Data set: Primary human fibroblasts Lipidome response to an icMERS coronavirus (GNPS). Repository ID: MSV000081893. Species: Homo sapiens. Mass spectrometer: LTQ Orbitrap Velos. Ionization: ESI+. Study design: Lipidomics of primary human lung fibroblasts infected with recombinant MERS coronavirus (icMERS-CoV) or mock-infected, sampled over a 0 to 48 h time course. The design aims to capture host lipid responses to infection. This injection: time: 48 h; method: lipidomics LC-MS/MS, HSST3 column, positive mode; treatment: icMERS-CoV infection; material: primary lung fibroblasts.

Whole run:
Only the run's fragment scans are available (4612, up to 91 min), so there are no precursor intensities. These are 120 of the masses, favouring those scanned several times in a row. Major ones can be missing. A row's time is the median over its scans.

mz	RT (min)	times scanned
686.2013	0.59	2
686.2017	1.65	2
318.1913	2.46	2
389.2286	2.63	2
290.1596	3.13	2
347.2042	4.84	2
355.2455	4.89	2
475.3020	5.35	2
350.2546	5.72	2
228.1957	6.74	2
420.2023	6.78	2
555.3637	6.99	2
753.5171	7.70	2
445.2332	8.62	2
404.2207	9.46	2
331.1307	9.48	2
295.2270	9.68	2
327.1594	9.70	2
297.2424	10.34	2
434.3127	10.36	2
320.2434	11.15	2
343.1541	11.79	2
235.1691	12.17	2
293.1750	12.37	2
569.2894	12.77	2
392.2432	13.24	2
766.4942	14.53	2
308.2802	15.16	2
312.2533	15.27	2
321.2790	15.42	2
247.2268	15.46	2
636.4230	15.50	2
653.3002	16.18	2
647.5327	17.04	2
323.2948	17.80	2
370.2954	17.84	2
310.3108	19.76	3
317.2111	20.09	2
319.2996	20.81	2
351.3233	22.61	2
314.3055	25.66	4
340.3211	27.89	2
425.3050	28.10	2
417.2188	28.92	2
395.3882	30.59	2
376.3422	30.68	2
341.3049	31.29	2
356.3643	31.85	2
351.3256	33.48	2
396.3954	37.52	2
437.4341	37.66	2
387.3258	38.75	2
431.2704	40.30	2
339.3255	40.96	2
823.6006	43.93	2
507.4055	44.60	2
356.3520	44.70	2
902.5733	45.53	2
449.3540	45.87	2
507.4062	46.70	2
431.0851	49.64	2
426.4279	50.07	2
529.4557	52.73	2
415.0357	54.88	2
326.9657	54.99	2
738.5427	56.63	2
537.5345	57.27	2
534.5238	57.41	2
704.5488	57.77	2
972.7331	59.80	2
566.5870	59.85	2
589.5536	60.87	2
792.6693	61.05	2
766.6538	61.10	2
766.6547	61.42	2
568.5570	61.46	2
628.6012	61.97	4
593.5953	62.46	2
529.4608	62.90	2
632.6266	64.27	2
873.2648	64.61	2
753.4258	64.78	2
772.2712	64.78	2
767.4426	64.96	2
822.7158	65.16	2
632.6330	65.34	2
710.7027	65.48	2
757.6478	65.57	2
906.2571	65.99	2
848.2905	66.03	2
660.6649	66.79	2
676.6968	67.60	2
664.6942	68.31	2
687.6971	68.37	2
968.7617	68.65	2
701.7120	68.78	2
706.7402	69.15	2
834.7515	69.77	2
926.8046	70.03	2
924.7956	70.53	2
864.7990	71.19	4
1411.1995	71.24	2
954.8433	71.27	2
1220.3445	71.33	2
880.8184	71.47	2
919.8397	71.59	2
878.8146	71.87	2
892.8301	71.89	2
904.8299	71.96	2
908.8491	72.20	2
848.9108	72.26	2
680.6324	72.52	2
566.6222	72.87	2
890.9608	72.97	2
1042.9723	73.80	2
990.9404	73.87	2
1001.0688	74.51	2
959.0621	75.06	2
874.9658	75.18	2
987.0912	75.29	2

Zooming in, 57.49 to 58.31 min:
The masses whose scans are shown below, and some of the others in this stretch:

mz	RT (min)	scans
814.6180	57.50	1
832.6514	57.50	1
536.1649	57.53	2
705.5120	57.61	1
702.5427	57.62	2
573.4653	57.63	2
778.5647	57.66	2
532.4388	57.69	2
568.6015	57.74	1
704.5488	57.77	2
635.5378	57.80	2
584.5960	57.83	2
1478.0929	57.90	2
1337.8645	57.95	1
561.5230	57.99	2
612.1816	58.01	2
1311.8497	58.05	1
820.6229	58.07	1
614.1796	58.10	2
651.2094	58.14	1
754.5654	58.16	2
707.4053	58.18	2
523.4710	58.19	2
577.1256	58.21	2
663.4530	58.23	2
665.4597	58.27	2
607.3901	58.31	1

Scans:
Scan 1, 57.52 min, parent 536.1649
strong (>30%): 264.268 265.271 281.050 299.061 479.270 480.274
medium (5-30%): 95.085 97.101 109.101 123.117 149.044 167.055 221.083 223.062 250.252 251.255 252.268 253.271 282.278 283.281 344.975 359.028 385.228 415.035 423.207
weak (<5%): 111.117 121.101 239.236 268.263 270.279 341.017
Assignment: Fragments with one fitting formula: 123.117 C9H15+, 109.101 C8H13+, 97.101 C7H13+, 95.085 C7H11+. Formula: undetermined. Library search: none.

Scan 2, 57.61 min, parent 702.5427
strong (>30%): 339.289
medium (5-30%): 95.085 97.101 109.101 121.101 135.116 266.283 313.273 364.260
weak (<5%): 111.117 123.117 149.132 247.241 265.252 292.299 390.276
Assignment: Ion C39H77NO7P+, likely [M+H]+ of C39H76NO7P; structure open.
Assigned peaks: m/z 95.085 C7H11+; m/z 97.101 C7H13+; m/z 109.101 C8H13+; m/z 121.101 C9H13+; m/z 135.116 C10H15+; m/z 149.132 C11H17+; m/z 265.252 C18H33O+; m/z 266.283 C18H36N+; m/z 292.299 C20H38N+; m/z 313.273 C19H37O3+; m/z 339.289 C21H39O3+

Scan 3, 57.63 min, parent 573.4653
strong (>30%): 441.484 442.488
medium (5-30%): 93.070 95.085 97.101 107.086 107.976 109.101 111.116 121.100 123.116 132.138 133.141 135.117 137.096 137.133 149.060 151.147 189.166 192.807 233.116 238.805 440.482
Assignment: Fragments with one fitting formula: 137.133 C10H17+, 135.117 C10H15+, 132.138 C7H18NO+, 123.116 C9H15+, 121.100 C9H13+, 111.116 C8H15+, 109.101 C8H13+, 107.086 C8H11+, 97.101 C7H13+, 95.085 C7H11+, 93.070 C7H9+. Formula: undetermined. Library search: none.

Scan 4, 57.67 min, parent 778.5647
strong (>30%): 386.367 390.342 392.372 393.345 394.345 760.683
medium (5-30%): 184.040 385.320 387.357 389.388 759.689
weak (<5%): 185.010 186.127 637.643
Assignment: Tentative composition C45H79NO7P+. What was isolated is the M+2 isotope of that ion.

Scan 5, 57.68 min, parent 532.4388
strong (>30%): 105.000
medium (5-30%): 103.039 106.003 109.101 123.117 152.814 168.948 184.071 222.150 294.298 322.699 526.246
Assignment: Fragments with one fitting formula: 123.117 C9H15+, 109.101 C8H13+, 103.039 C4H7O3+. Formula candidates: C30H62NO4S+ 0.27. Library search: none.

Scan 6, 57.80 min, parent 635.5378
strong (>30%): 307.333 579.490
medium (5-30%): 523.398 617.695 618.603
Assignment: Formula candidates: C36H76O6P+ 0.21; C43H71O3+ 0.16. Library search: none.

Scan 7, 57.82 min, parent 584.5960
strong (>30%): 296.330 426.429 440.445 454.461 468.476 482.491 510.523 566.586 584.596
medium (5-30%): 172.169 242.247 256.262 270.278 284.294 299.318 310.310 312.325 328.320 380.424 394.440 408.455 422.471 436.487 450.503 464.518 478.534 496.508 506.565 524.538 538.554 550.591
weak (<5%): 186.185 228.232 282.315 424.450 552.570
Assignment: Tentative composition C37H78NO3+.
Assigned peaks: m/z 172.169 C10H22NO+; m/z 186.185 C11H24NO+; m/z 228.232 C14H30NO+; m/z 242.247 C15H32NO+; m/z 256.262 C16H34NO+; m/z 270.278 C17H36NO+; m/z 282.315 C19H40N+; m/z 284.294 C18H38NO+; m/z 296.330 C20H42N+; m/z 310.310 C20H40NO+; m/z 312.325 C20H42NO+; m/z 328.320 C20H42NO2+; m/z 380.424 C26H54N+; m/z 394.440 C27H56N+; m/z 408.455 C28H58N+; m/z 422.471 C29H60N+; m/z 424.450 C28H58NO+; m/z 426.429 C27H56NO2+; m/z 436.487 C30H62N+; m/z 440.445 C28H58NO2+; m/z 450.503 C31H64N+; m/z 454.461 C29H60NO2+; m/z 464.518 C32H66N+; m/z 468.476 C30H62NO2+; m/z 478.534 C33H68N+; m/z 482.491 C31H64NO2+; m/z 496.508 C32H66NO2+ (C5H12O lost); m/z 506.565 C35H72N+ (C2H6O3 lost); m/z 510.523 C33H68NO2+ (C4H10O lost); m/z 524.538 C34H70NO2+ (C3H8O lost); m/z 538.554 C35H72NO2+ (C2H6O lost); m/z 552.570 C36H74NO2+ (CH4O lost); m/z 566.586 C37H76NO2+ (H2O lost); m/z 584.596 precursor

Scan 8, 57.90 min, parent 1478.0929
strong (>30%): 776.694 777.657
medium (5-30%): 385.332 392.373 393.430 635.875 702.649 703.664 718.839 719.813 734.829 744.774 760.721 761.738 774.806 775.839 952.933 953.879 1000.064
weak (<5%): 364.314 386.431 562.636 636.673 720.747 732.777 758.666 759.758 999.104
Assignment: Tentative composition C82H156N2NaO14P2+. Another ion of the same compound would help confirm this. Much of the strong signal is not assigned to this ion.

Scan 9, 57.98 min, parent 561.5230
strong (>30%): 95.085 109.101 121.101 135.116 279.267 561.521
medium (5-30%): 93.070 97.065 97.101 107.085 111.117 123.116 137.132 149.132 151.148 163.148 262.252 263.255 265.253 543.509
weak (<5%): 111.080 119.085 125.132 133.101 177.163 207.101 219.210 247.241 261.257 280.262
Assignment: Tentative composition C37H69O3+.
Assigned peaks: m/z 93.070 C7H9+; m/z 95.085 C7H11+; m/z 97.065 C6H9O+; m/z 97.101 C7H13+; m/z 107.085 C8H11+; m/z 109.101 C8H13+; m/z 111.080 C7H11O+; m/z 111.117 C8H15+; m/z 121.101 C9H13+; m/z 123.116 C9H15+; m/z 133.101 C10H13+; m/z 135.116 C10H15+; m/z 137.132 C10H17+; m/z 149.132 C11H17+; m/z 151.148 C11H19+; m/z 163.148 C12H19+; m/z 265.253 C18H33O+; m/z 279.267 C19H35O+; m/z 543.509 C37H67O2+ (H2O lost); m/z 561.521 precursor

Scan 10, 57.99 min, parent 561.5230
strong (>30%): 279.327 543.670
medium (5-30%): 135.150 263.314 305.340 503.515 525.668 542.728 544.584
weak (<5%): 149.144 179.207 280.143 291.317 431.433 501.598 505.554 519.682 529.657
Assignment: Tentative composition C37H69O3+. A better scan would help confirm this. Much of the strong signal is not assigned to this ion.

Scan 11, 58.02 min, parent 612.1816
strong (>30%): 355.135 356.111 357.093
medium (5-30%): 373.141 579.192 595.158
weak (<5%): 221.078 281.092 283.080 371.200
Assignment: Formula candidates: C29H30N3O12+ 0.27. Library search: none.

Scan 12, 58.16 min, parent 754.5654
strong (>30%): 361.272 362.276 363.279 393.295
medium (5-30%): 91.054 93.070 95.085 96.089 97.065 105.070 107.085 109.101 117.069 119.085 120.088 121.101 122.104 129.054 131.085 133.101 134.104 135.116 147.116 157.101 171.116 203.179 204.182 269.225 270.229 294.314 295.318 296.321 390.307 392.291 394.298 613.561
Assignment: Fragments with one fitting formula: 157.101 C12H13+, 147.116 C11H15+, 135.116 C10H15+, 133.101 C10H13+, 131.085 C10H11+, 121.101 C9H13+, 119.085 C9H11+, 117.069 C9H9+, 109.101 C8H13+, 107.085 C8H11+, 105.070 C8H9+, 95.085 C7H11+, 93.070 C7H9+, 91.054 C7H7+. Formula: undetermined. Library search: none.

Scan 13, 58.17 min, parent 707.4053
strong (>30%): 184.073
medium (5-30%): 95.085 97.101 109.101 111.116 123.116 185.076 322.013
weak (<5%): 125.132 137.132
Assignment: Fragments with one fitting formula: 123.116 C9H15+, 111.116 C8H15+, 109.101 C8H13+, 97.101 C7H13+, 95.085 C7H11+. Formula: undetermined. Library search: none.

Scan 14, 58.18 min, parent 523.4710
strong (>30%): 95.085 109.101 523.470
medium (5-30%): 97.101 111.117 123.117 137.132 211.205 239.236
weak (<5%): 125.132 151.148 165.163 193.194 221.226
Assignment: Tentative composition C33H63O4+.
Assigned peaks: m/z 95.085 C7H11+; m/z 97.101 C7H13+; m/z 109.101 C8H13+; m/z 111.117 C8H15+; m/z 123.117 C9H15+; m/z 125.132 C9H17+; m/z 137.132 C10H17+; m/z 151.148 C11H19+; m/z 165.163 C12H21+; m/z 193.194 C14H25+; m/z 211.205 C14H27O+; m/z 221.226 C16H29+; m/z 239.236 C16H31O+; m/z 523.470 precursor

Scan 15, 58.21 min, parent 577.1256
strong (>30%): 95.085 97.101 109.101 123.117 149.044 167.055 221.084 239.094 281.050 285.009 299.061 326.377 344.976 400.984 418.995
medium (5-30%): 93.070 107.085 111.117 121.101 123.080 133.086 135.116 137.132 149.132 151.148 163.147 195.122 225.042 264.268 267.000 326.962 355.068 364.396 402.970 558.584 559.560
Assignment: Fragments with one fitting formula: 163.147 C12H19+, 151.148 C11H19+, 137.132 C10H17+, 135.116 C10H15+, 123.117 C9H15+, 121.101 C9H13+, 111.117 C8H15+, 109.101 C8H13+, 107.085 C8H11+, 97.101 C7H13+, 95.085 C7H11+, 93.070 C7H9+. Formula: undetermined. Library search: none.

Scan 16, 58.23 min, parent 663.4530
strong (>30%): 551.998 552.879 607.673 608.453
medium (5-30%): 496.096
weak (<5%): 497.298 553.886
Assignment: The ion is C42H64O4P+. A better scan would help confirm this. Much of the strong signal is not assigned to this ion.

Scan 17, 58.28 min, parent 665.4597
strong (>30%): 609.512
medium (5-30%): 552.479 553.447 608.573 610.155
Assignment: Tentative composition C42H64O4P+. What was isolated is the M+2 isotope of that ion.

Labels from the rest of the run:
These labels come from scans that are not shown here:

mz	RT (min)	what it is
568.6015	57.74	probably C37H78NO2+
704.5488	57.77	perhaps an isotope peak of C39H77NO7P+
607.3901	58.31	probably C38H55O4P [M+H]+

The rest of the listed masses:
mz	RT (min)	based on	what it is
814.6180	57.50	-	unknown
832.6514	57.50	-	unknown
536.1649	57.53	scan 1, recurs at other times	unknown (perhaps background, or a peak's tail)
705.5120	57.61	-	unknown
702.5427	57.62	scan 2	probably C39H76NO7P [M+H]+
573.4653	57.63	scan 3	unknown
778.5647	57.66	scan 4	perhaps an isotope peak of C45H79NO7P+
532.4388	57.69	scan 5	unknown
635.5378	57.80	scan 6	unknown
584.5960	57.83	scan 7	tentatively C37H78NO3+
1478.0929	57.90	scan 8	tentatively C82H156N2NaO14P2+ (the spectrum may be mixed)
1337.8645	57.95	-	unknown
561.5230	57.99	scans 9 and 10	tentatively C37H69O3+
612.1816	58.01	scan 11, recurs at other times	unknown (perhaps background, or a peak's tail)
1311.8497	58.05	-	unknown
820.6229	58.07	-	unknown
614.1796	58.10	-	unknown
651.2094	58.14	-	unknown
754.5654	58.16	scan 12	unknown
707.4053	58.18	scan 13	unknown
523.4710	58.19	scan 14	tentatively C33H63O4+
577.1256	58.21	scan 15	unknown
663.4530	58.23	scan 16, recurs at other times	probably C42H64O4P+ (the spectrum may be mixed) (perhaps background, or a peak's tail)
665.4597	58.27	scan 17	perhaps an isotope peak of C42H64O4P+